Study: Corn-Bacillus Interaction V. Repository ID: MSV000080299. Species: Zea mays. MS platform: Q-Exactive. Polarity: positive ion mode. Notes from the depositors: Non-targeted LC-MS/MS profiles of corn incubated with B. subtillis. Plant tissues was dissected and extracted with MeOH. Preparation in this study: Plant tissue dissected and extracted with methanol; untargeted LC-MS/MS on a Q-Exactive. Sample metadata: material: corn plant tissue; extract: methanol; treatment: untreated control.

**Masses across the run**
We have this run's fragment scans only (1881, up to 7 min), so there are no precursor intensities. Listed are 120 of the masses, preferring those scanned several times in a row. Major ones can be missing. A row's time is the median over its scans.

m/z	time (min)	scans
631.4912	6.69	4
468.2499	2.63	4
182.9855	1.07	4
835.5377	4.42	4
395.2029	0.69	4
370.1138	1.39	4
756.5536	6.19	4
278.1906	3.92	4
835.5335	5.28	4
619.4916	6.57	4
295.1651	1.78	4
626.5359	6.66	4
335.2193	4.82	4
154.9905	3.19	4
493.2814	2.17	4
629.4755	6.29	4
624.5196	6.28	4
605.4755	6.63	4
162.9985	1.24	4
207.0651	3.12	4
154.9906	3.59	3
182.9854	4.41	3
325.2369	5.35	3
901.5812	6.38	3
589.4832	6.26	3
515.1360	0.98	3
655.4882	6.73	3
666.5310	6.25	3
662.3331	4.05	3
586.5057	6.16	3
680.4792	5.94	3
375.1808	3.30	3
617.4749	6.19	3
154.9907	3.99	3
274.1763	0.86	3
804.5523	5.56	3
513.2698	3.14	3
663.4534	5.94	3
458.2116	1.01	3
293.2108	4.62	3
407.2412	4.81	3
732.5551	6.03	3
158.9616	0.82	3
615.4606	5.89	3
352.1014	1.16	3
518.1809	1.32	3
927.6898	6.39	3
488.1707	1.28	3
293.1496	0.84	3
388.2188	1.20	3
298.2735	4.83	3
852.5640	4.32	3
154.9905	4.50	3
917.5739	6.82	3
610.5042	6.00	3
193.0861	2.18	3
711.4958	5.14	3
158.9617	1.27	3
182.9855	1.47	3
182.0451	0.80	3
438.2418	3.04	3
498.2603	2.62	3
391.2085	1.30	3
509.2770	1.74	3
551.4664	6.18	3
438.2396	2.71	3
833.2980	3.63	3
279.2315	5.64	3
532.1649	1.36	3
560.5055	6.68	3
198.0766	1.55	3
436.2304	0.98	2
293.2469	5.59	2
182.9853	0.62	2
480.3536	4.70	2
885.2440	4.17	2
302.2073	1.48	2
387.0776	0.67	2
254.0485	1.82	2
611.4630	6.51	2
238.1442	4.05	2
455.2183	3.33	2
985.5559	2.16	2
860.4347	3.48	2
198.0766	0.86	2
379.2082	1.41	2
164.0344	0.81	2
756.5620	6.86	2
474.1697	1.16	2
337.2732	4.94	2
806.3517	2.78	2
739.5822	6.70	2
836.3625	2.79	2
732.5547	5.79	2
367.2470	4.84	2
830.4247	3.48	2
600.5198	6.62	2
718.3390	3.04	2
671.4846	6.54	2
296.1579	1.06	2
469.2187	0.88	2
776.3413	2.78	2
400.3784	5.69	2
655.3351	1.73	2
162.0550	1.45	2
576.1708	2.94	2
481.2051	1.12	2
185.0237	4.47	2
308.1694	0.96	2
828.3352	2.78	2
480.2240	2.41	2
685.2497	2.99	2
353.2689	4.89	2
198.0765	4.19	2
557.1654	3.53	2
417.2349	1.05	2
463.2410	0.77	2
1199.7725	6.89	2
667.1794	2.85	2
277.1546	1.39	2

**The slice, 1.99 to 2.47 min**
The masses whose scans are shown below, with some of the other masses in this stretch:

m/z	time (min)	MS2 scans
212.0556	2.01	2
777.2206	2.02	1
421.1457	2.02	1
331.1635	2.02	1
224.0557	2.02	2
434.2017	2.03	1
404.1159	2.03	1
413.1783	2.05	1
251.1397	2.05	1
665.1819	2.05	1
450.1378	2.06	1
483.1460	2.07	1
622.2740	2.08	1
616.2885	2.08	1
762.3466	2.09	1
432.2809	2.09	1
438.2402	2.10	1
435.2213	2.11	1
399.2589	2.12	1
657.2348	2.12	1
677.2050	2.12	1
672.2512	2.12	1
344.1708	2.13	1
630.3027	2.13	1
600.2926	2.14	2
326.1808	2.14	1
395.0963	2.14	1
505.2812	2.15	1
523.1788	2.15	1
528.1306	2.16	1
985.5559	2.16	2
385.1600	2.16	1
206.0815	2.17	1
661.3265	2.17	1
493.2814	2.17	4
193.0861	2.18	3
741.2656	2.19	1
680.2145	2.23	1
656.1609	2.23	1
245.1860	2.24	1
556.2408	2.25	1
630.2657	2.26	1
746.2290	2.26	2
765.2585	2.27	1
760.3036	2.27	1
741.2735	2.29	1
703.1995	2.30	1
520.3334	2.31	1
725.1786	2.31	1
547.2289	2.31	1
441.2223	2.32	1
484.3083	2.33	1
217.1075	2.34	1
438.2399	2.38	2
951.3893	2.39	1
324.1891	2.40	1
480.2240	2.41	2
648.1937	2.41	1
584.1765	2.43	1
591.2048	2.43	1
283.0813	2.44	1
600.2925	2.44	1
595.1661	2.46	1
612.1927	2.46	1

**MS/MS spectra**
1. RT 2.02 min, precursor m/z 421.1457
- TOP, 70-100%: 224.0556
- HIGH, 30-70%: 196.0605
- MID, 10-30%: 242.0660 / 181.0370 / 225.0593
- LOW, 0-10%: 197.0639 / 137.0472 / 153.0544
Likely COc1ccc2c(c1OC)OC(OC1OC(CO)C(O)C(O)C1O)C(=O)N2O or a close isomer (C16H21NO11, [M+NH4]+). Estimated probability 0.72. Class: Organooxygen compounds.
Peak formulas, by exact mass:
  m/z 153.0544 C8H9O3+
  m/z 181.0370 C8H7NO4+•
  m/z 196.0605 C9H10NO4+
  m/z 224.0556 C10H10NO5+
  m/z 242.0660 C10H12NO6+

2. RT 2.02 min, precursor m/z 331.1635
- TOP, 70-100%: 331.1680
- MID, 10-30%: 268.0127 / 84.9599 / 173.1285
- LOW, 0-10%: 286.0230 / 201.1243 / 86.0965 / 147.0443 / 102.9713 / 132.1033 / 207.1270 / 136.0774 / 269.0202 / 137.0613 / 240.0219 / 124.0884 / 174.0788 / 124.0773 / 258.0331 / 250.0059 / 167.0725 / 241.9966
Small ions: 86.0965 C5H12N+. Commonly read as 86.0965 (leucine or isoleucine immonium), though other structures fit.

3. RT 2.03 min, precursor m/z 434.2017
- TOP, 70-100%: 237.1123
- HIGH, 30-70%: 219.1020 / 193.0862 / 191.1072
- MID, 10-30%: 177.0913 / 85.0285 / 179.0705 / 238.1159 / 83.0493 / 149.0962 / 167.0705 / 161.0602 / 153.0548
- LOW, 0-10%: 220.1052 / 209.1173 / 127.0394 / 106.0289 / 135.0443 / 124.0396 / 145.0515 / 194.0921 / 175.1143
C19H32NO10+; most likely C19H28O10 as [M+NH4]+. No structure assigned. Estimated probability 0.97.
Peak formulas, by exact mass:
  m/z 83.0493 C5H7O+
  m/z 85.0285 C4H5O2+
  m/z 127.0394 C6H7O3+
  m/z 135.0443 C8H7O2+
  m/z 149.0962 C10H13O+
  m/z 153.0548 C8H9O3+
  m/z 161.0602 C10H9O2+
  m/z 167.0705 C9H11O3+
  m/z 177.0913 C11H13O2+
  m/z 179.0705 C10H11O3+
  m/z 191.1072 C12H15O2+
  m/z 193.0862 C11H13O3+
  m/z 209.1173 C12H17O3+
  m/z 219.1020 C13H15O3+
  m/z 237.1123 C13H17O4+

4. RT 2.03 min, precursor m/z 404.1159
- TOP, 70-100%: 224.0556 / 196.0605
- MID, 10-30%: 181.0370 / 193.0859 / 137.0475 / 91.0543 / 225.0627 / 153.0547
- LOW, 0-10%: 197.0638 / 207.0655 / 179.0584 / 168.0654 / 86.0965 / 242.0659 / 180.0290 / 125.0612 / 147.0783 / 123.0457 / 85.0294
Tentatively COc1ccc2c(c1OC)OC(OC1OC(CO)C(O)C(O)C1O)C(=O)N2O or a related isomer (C16H21NO11, [M+H]+). Estimated probability 0.56. Class: Organooxygen compounds.
Peak formulas, by exact mass:
  m/z 86.0965 C5H12N+
  m/z 91.0543 C7H7+
  m/z 137.0475 C7H7NO2+•
  m/z 153.0547 C8H9O3+
  m/z 168.0654 C8H10NO3+
  m/z 180.0290 C8H6NO4+
  m/z 181.0370 C8H7NO4+•
  m/z 193.0859 C11H13O3+
  m/z 196.0605 C9H10NO4+
  m/z 207.0655 C11H11O4+
  m/z 224.0556 C10H10NO5+
  m/z 225.0627 C10H11NO5+•
  m/z 242.0659 C10H12NO6+

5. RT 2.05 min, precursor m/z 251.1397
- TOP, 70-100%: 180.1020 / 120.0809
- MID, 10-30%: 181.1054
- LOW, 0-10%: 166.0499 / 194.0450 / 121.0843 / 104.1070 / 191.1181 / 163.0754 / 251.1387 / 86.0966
Tentatively COC(=O)C(Cc1ccccc1)NC(=O)C(C)N or a related isomer (C13H18N2O3, [M+H]+). Estimated probability 0.61. Class: Carboxylic acids and derivatives.
Peak formulas, by exact mass:
  m/z 104.1070 C5H14NO+
  m/z 120.0809 C8H10N+
  m/z 163.0754 C10H11O2+ (C3H8N2O lost)
  m/z 166.0499 C8H8NO3+ (C5H11N lost)
  m/z 180.1020 C10H14NO2+ (C3H5NO lost)
  m/z 191.1181 C11H15N2O+ (C2H4O2 lost)
  m/z 251.1387 C13H19N2O3+ precursor

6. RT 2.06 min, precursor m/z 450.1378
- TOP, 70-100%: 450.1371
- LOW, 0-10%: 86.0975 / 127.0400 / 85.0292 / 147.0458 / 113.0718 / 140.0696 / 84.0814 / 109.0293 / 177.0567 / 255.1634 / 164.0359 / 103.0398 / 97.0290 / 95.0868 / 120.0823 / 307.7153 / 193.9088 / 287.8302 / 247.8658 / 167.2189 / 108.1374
Small ions: 127.0400 C6H7O3+, 113.0718 C5H9N2O+, 109.0293 C6H5O2+, 103.0398 C4H7O3+, 97.0290 C5H5O2+, 86.0975 C5H12N+, 85.0292 C4H5O2+, 84.0814 C5H10N+. Commonly read as 86.0975 (leucine or isoleucine immonium), 84.0814 (lysine or pipecolate immonium), though other structures fit.

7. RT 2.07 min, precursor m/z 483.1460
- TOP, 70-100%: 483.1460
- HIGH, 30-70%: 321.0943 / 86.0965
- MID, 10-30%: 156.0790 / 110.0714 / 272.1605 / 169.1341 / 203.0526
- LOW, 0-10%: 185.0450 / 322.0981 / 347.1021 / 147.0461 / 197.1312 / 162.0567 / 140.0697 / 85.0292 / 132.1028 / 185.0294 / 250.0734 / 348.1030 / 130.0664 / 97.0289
Losses from the precursor: C6H10O5 to 321.0943. Small ions: 169.1341 C9H17N2O+, 86.0965 C5H12N+. Commonly read as 86.0965 (leucine or isoleucine immonium), though other structures fit.

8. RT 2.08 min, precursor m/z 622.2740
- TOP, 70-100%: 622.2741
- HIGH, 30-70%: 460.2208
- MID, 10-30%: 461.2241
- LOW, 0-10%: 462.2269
C31H41N3NaO9+; most likely C31H41N3O9 as [M+Na]+. No structure assigned. Estimated probability 0.87.
Candidates for C31H41N3O9 [M+Na]+, with the chance of each:
  O=C1CC(c2ccc(OC3OC(CO)C(O)C(O)C3O)cc2)NCCCCN(C(=O)C=Cc2ccc(O)cc2)CCCN1 (in silico): 0.09
  NCCCNCCCC(C(=O)C=Cc1ccc(O)cc1)N(C(=O)C=Cc1ccc(O)cc1)C1OC(CO)C(O)C(O)C1O: 0.09
  O=C(C=Cc1ccc(O)cc1)NCCCCNCCCNC(=O)C=Cc1ccc(OC2OC(CO)C(O)C(O)C2O)cc1 (in silico): 0.03
  O=C(C=Cc1ccc(OC2OC(CO)C(O)C(O)C2O)cc1)NCCCCNCCCNC(=O)C=Cc1ccc(O)cc1 (in silico): 0.03
  something else: 0.76
Peak formulas, by exact mass:
  m/z 460.2208 C25H31N3NaO4+
  m/z 622.2741 C31H41N3NaO9+ precursor

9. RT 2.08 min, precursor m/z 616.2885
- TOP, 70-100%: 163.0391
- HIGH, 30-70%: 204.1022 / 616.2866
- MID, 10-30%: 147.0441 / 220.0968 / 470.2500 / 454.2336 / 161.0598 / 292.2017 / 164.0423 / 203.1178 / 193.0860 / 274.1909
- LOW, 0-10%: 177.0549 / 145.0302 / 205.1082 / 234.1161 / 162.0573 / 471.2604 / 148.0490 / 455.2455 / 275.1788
C31H42N3O10+; most likely C31H41N3O10 as [M+H]+. No structure assigned. Estimated probability 0.78.
Peak formulas, by exact mass:
  m/z 147.0441 C9H7O2+
  m/z 161.0598 C10H9O2+
  m/z 163.0391 C9H7O3+
  m/z 177.0549 C10H9O3+
  m/z 193.0860 C11H13O3+
  m/z 203.1178 C12H15N2O+
  m/z 204.1022 C12H14NO2+
  m/z 220.0968 C12H14NO3+
  m/z 274.1909 C16H24N3O+
  m/z 292.2017 C16H26N3O2+
  m/z 454.2336 C25H32N3O5+
  m/z 470.2500 C22H36N3O8+
  m/z 616.2866 C31H42N3O10+ precursor

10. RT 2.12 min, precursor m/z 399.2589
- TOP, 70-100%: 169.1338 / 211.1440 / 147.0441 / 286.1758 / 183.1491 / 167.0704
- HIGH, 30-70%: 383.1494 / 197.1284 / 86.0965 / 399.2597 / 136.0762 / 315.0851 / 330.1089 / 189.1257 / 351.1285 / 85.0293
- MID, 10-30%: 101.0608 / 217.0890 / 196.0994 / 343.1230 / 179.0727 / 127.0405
C19H35N4O5+; most likely C19H34N4O5 as [M+H]+. No structure assigned. Estimated probability 0.97. Class: Polypeptides.
Candidates for C19H34N4O5 [M+H]+, with the chance of each:
  CCC(C)C(N)C(=O)N1CCCC1C(=O)NC(C(=O)NC(C)C(=O)O)C(C)C (in silico): 0.07
  CC(C)CC(N)C(=O)N1CCCC1C(=O)NC(C(=O)NC(C)C(=O)O)C(C)C (in silico): 0.06
  something else: 0.87
Peak formulas, by exact mass:
  m/z 85.0293 C4H5O2+
  m/z 86.0965 C5H12N+
  m/z 136.0762 C8H10NO+
  m/z 147.0441 C9H7O2+
  m/z 167.0704 C9H11O3+
  m/z 169.1338 C9H17N2O+
  m/z 179.0727 C13H9N+•
  m/z 183.1491 C10H19N2O+
  m/z 189.1257 C11H15N3+•
  m/z 196.0994 C13H12N2+•
  m/z 197.1284 C10H17N2O2+
  m/z 211.1440 C11H19N2O2+
  m/z 217.0890 C16H11N+•
  m/z 286.1758 C13H24N3O4+
  m/z 399.2597 C19H35N4O5+ precursor

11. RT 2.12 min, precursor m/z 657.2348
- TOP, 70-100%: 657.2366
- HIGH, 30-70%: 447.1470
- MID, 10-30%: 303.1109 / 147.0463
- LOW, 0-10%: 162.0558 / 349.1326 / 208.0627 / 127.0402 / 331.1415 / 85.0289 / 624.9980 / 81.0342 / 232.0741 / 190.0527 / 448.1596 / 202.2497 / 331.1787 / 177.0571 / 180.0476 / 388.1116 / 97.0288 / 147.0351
Small ions: 97.0288 C5H5O2+, 85.0289 C4H5O2+, 81.0342 C5H5O+.

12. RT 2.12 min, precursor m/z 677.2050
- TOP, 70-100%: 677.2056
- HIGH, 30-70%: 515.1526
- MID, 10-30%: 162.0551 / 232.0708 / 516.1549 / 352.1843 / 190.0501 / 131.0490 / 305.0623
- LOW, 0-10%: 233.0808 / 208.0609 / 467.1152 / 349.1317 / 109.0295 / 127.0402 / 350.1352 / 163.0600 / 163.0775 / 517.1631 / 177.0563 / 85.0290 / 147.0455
C30H38NaO16+; most likely C30H38O16 as [M+Na]+. No structure assigned. Another ion of the same compound would help confirm this. Estimated probability 0.92.
Peak formulas, by exact mass:
  m/z 131.0490 C9H7O+
  m/z 232.0708 C11H13NaO4+•
  m/z 233.0808 C13H13O4+
  m/z 305.0623 C13H14NaO7+
  m/z 467.1152 C19H24NaO12+
  m/z 515.1526 C24H28NaO11+
  m/z 677.2056 C30H38NaO16+ precursor

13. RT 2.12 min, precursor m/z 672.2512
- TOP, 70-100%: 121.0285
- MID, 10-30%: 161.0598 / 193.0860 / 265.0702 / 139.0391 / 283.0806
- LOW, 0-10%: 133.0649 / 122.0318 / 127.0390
Elutes with scan 12, and the two masses fit one molecule, C30H38O16, as [M+Na]+ there and [M+NH4]+ here. The ion is then C30H42NO16+.
Peak formulas, by exact mass:
  m/z 121.0285 C7H5O2+
  m/z 133.0649 C9H9O+
  m/z 139.0391 C7H7O3+
  m/z 161.0598 C10H9O2+
  m/z 193.0860 C11H13O3+
  m/z 265.0702 C13H13O6+
  m/z 283.0806 C13H15O7+

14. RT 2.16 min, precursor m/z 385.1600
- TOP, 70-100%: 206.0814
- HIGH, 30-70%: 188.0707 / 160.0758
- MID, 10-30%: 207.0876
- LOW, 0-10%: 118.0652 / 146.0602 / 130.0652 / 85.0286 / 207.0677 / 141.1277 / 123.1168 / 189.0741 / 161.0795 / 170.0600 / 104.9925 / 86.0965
C17H25N2O8+; most likely C17H21NO8 as [M+NH4]+. No structure assigned. Estimated probability 0.98.
Candidates for C17H21NO8 [M+NH4]+, with the chance of each:
  O=C(O)C(Cc1c[nH]c2ccccc12)OC1OC(CO)C(O)C(O)C1O (in silico): 0.12
  something else: 0.88
Peak formulas, by exact mass:
  m/z 85.0286 C4H5O2+
  m/z 118.0652 C8H8N+
  m/z 123.1168 C9H15+
  m/z 130.0652 C9H8N+
  m/z 141.1277 C9H17O+
  m/z 146.0602 C9H8NO+
  m/z 160.0758 C10H10NO+
  m/z 188.0707 C11H10NO2+
  m/z 206.0814 C11H12NO3+

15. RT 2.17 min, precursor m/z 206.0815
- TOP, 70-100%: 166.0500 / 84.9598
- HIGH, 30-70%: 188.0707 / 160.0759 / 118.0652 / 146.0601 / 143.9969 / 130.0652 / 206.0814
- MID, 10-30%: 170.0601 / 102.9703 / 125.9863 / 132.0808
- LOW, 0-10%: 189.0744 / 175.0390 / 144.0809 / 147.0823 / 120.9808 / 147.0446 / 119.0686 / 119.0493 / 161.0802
Composition C11H12NO3+; not identified further. Estimated probability 1.00. Class: Indoles and derivatives.
Peak formulas, by exact mass:
  m/z 118.0652 C8H8N+ (C3H4O3 lost)
  m/z 119.0493 C8H7O+ (C3H5NO2 lost)
  m/z 130.0652 C9H8N+ (C2H4O3 lost)
  m/z 132.0808 C9H10N+ (C2H2O3 lost)
  m/z 144.0809 C10H10N+ (CH2O3 lost)
  m/z 146.0601 C9H8NO+ (C2H4O2 lost)
  m/z 147.0446 C9H7O2+ (C2H5NO lost)
  m/z 160.0759 C10H10NO+ (CH2O2 lost)
  m/z 166.0500 C8H8NO3+ (C3H4 lost)
  m/z 170.0601 C11H8NO+ (2 H2O lost)
  m/z 175.0390 C10H7O3+ (CH5N lost)
  m/z 188.0707 C11H10NO2+ (H2O lost)
  m/z 206.0814 C11H12NO3+ precursor

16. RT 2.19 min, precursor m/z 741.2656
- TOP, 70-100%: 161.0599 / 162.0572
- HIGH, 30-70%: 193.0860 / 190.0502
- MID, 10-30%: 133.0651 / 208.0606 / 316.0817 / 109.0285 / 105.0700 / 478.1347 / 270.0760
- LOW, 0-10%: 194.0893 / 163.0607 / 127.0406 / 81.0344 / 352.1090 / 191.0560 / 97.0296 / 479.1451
Small ions: 105.0700 C8H9+, 81.0344 C5H5O+.

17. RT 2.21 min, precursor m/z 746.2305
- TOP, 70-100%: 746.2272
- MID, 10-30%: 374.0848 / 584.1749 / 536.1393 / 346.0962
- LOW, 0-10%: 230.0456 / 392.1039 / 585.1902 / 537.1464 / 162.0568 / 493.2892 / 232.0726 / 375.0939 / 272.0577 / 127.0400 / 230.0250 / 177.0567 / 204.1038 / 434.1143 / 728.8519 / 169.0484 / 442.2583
Losses from the precursor: C6H10O5 to 584.1749. Small ions: 127.0400 C6H7O3+.

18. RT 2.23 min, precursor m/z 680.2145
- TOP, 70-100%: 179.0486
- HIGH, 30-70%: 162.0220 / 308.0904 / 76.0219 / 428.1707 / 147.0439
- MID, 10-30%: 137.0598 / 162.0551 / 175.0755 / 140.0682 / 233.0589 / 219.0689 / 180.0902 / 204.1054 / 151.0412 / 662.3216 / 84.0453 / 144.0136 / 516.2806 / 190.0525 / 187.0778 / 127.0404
Small ions: 84.0453 C4H6NO+.

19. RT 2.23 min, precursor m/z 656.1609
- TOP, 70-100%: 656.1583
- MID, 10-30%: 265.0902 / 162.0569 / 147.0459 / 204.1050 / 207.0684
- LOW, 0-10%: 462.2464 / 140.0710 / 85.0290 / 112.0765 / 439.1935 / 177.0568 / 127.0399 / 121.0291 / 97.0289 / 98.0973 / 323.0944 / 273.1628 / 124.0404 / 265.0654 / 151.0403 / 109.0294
Small ions: 140.0710 C7H10NO2+, 127.0399 C6H7O3+, 112.0765 C6H10NO+, 109.0294 C6H5O2+, 98.0973 C6H12N+, 97.0289 C5H5O2+, 85.0290 C4H5O2+.

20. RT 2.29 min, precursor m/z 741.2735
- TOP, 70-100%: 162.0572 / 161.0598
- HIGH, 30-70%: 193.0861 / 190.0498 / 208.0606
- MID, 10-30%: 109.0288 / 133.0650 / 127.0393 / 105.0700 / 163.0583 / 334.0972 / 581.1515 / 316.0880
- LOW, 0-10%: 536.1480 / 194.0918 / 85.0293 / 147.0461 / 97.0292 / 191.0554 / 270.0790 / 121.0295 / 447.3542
C33H45N2O17+; most likely C33H41NO17 as [M+NH4]+. No structure assigned. Another ion of the same compound would help confirm this. Estimated probability 0.72.
Peak formulas, by exact mass:
  m/z 85.0293 C4H5O2+
  m/z 97.0292 C5H5O2+
  m/z 105.0700 C8H9+
  m/z 109.0288 C6H5O2+
  m/z 121.0295 C7H5O2+
  m/z 127.0393 C6H7O3+
  m/z 133.0650 C9H9O+
  m/z 161.0598 C10H9O2+
  m/z 190.0498 C10H8NO3+
  m/z 193.0861 C11H13O3+
  m/z 208.0606 C10H10NO4+
  m/z 316.0880 C9H18NO11+
  m/z 334.0972 C9H20NO12+
  m/z 581.1515 C26H29O15+

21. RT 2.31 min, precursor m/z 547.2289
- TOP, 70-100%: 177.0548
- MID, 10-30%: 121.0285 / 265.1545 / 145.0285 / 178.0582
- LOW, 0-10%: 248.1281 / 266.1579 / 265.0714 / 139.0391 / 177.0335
Composition C27H35N2O10+; not identified further. Estimated probability 0.98.
Peak formulas, by exact mass:
  m/z 121.0285 C7H5O2+
  m/z 145.0285 C9H5O2+
  m/z 177.0548 C10H9O3+
  m/z 248.1281 C14H18NO3+
  m/z 265.0714 C13H13O6+
  m/z 265.1545 C14H21N2O3+

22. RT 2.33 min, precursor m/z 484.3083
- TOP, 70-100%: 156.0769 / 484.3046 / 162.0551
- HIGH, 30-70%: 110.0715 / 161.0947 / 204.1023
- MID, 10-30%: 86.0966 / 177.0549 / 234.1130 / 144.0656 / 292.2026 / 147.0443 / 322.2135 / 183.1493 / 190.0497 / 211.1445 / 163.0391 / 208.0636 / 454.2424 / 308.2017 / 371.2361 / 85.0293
Small ions: 144.0656 C6H10NO3+, 86.0966 C5H12N+, 85.0293 C4H5O2+. Commonly read as 86.0966 (leucine or isoleucine immonium), though other structures fit.

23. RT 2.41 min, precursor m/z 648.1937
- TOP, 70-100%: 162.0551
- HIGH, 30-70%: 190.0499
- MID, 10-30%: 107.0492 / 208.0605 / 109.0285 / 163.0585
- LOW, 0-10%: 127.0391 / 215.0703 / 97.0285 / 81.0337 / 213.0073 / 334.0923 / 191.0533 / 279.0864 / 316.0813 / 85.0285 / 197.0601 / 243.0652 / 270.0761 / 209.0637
Composition C30H34NO15+; not identified further. Estimated probability 0.94.
Peak formulas, by exact mass:
  m/z 81.0337 C5H5O+
  m/z 85.0285 C4H5O2+
  m/z 97.0285 C5H5O2+
  m/z 107.0492 C7H7O+
  m/z 109.0285 C6H5O2+
  m/z 127.0391 C6H7O3+
  m/z 162.0551 C9H8NO2+
  m/z 190.0499 C10H8NO3+
  m/z 197.0601 C13H9O2+
  m/z 208.0605 C10H10NO4+
  m/z 215.0703 C13H11O3+
  m/z 279.0864 C14H15O6+
  m/z 316.0813 C16H14NO6+
  m/z 334.0923 C16H16NO7+

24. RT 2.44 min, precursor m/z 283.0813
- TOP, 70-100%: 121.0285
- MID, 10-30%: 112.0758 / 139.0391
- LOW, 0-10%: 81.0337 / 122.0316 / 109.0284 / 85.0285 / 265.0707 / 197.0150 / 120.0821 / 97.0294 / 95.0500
Composition C13H15O7+; not identified further. Estimated probability 1.00.
Peak formulas, by exact mass:
  m/z 81.0337 C5H5O+
  m/z 85.0285 C4H5O2+
  m/z 109.0284 C6H5O2+
  m/z 121.0285 C7H5O2+
  m/z 139.0391 C7H7O3+
  m/z 265.0707 C13H13O6+ (H2O lost)

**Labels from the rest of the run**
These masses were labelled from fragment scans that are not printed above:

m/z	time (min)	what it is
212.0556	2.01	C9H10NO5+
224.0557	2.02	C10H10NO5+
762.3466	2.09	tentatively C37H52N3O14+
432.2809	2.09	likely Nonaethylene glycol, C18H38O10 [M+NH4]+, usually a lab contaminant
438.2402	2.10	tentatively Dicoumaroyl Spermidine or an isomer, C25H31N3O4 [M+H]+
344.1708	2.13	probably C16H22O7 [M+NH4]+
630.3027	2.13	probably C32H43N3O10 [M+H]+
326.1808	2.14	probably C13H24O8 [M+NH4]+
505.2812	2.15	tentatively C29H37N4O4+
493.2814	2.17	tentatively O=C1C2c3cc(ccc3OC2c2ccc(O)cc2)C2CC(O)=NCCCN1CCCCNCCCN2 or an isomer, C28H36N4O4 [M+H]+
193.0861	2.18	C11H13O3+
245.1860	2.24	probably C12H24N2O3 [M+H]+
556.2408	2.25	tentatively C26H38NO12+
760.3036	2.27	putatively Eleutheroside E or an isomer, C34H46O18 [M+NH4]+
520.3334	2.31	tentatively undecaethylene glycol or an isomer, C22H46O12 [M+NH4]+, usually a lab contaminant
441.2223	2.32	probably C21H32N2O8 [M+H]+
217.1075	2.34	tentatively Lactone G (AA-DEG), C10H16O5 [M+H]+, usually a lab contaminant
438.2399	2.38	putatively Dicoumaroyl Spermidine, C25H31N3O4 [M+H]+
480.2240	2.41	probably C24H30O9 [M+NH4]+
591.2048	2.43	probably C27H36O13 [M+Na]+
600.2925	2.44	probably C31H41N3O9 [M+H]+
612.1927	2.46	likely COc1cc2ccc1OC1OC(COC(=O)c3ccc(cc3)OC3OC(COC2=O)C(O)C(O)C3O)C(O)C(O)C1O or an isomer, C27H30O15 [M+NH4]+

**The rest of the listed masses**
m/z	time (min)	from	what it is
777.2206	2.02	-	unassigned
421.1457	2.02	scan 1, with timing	probably [M+NH4]+ of the molecule that gives 404.1159 (C16H21NO11)
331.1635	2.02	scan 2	unassigned
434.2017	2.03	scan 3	probably C19H28O10 [M+NH4]+
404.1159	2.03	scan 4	tentatively COc1ccc2c(c1OC)OC(OC1OC(CO)C(O)C(O)C1O)C(=O)N2O or an isomer, C16H21NO11 [M+H]+
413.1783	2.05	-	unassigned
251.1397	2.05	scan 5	tentatively COC(=O)C(Cc1ccccc1)NC(=O)C(C)N or an isomer, C13H18N2O3 [M+H]+
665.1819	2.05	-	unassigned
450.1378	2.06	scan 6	unassigned
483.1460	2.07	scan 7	unassigned
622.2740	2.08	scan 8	probably C31H41N3O9 [M+Na]+
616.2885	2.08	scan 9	probably C31H41N3O10 [M+H]+
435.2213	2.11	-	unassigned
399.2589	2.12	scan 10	probably C19H34N4O5 [M+H]+
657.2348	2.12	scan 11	unassigned
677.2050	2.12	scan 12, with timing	probably [M+Na]+ of the molecule that gives 672.2512 (C30H38O16)
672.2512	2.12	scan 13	probably C30H38O16 [M+NH4]+
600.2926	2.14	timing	probably [M+H]+ of the molecule that gives 622.2740 (C31H41N3O9)
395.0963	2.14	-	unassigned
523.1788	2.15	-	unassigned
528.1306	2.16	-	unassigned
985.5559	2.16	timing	probably [2M+H]+ of the molecule that gives 493.2814 (C28H36N4O4)
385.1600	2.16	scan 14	probably C17H21NO8 [M+NH4]+
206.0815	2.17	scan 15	C11H12NO3+
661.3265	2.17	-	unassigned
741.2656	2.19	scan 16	unassigned
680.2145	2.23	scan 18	unassigned
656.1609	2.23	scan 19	unassigned
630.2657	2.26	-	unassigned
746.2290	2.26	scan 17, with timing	probably [M+Na]+ of the molecule that gives 741.2735 (C33H41NO17)
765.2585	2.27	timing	probably [M+Na]+ of the molecule that gives 760.3036 (putatively Eleutheroside E or an isomer)
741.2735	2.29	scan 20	probably C33H41NO17 [M+NH4]+
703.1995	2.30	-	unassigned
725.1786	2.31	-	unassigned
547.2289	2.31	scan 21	C27H35N2O10+
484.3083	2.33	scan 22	unassigned
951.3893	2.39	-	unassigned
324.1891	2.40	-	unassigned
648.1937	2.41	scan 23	C30H34NO15+
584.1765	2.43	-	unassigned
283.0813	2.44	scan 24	C13H15O7+
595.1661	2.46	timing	probably [M+H]+ of the molecule that gives 612.1927 (C27H30O15)

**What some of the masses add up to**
- At 2.03 min, 2 masses probably come from one molecule, tentatively COc1ccc2c(c1OC)OC(OC1OC(CO)C(O)C(O)C1O)C(=O)N2O or an isomer (C16H21NO11): 404.1159 [M+H]+ and 421.1457 [M+NH4]+.
- At 2.08 min, 2 masses probably come from one molecule, C31H41N3O9: 622.2740 [M+Na]+ and 600.2926 [M+H]+.
- At 2.12 min, 2 masses probably come from one molecule, C30H38O16: 672.2512 [M+NH4]+ and 677.2050 [M+Na]+.
- At 2.17 min, 2 masses probably come from one molecule, tentatively O=C1C2c3cc(ccc3OC2c2ccc(O)cc2)C2CC(O)=NCCCN1CCCCNCCCN2 or an isomer (C28H36N4O4): 493.2814 [M+H]+ and 985.5559 [2M+H]+.
- At 2.27 min, 2 masses probably come from one molecule, putatively Eleutheroside E or an isomer (C34H46O18): 760.3036 [M+NH4]+ and 765.2585 [M+Na]+.
- At 2.29 min, 2 masses probably come from one molecule, C33H41NO17: 741.2735 [M+NH4]+ and 746.2290 [M+Na]+.
- At 2.46 min, 2 masses probably come from one molecule, likely COc1cc2ccc1OC1OC(COC(=O)c3ccc(cc3)OC3OC(COC2=O)C(O)C(O)C3O)C(O)C(O)C1O or an isomer (C27H30O15): 612.1927 [M+NH4]+ and 595.1661 [M+H]+.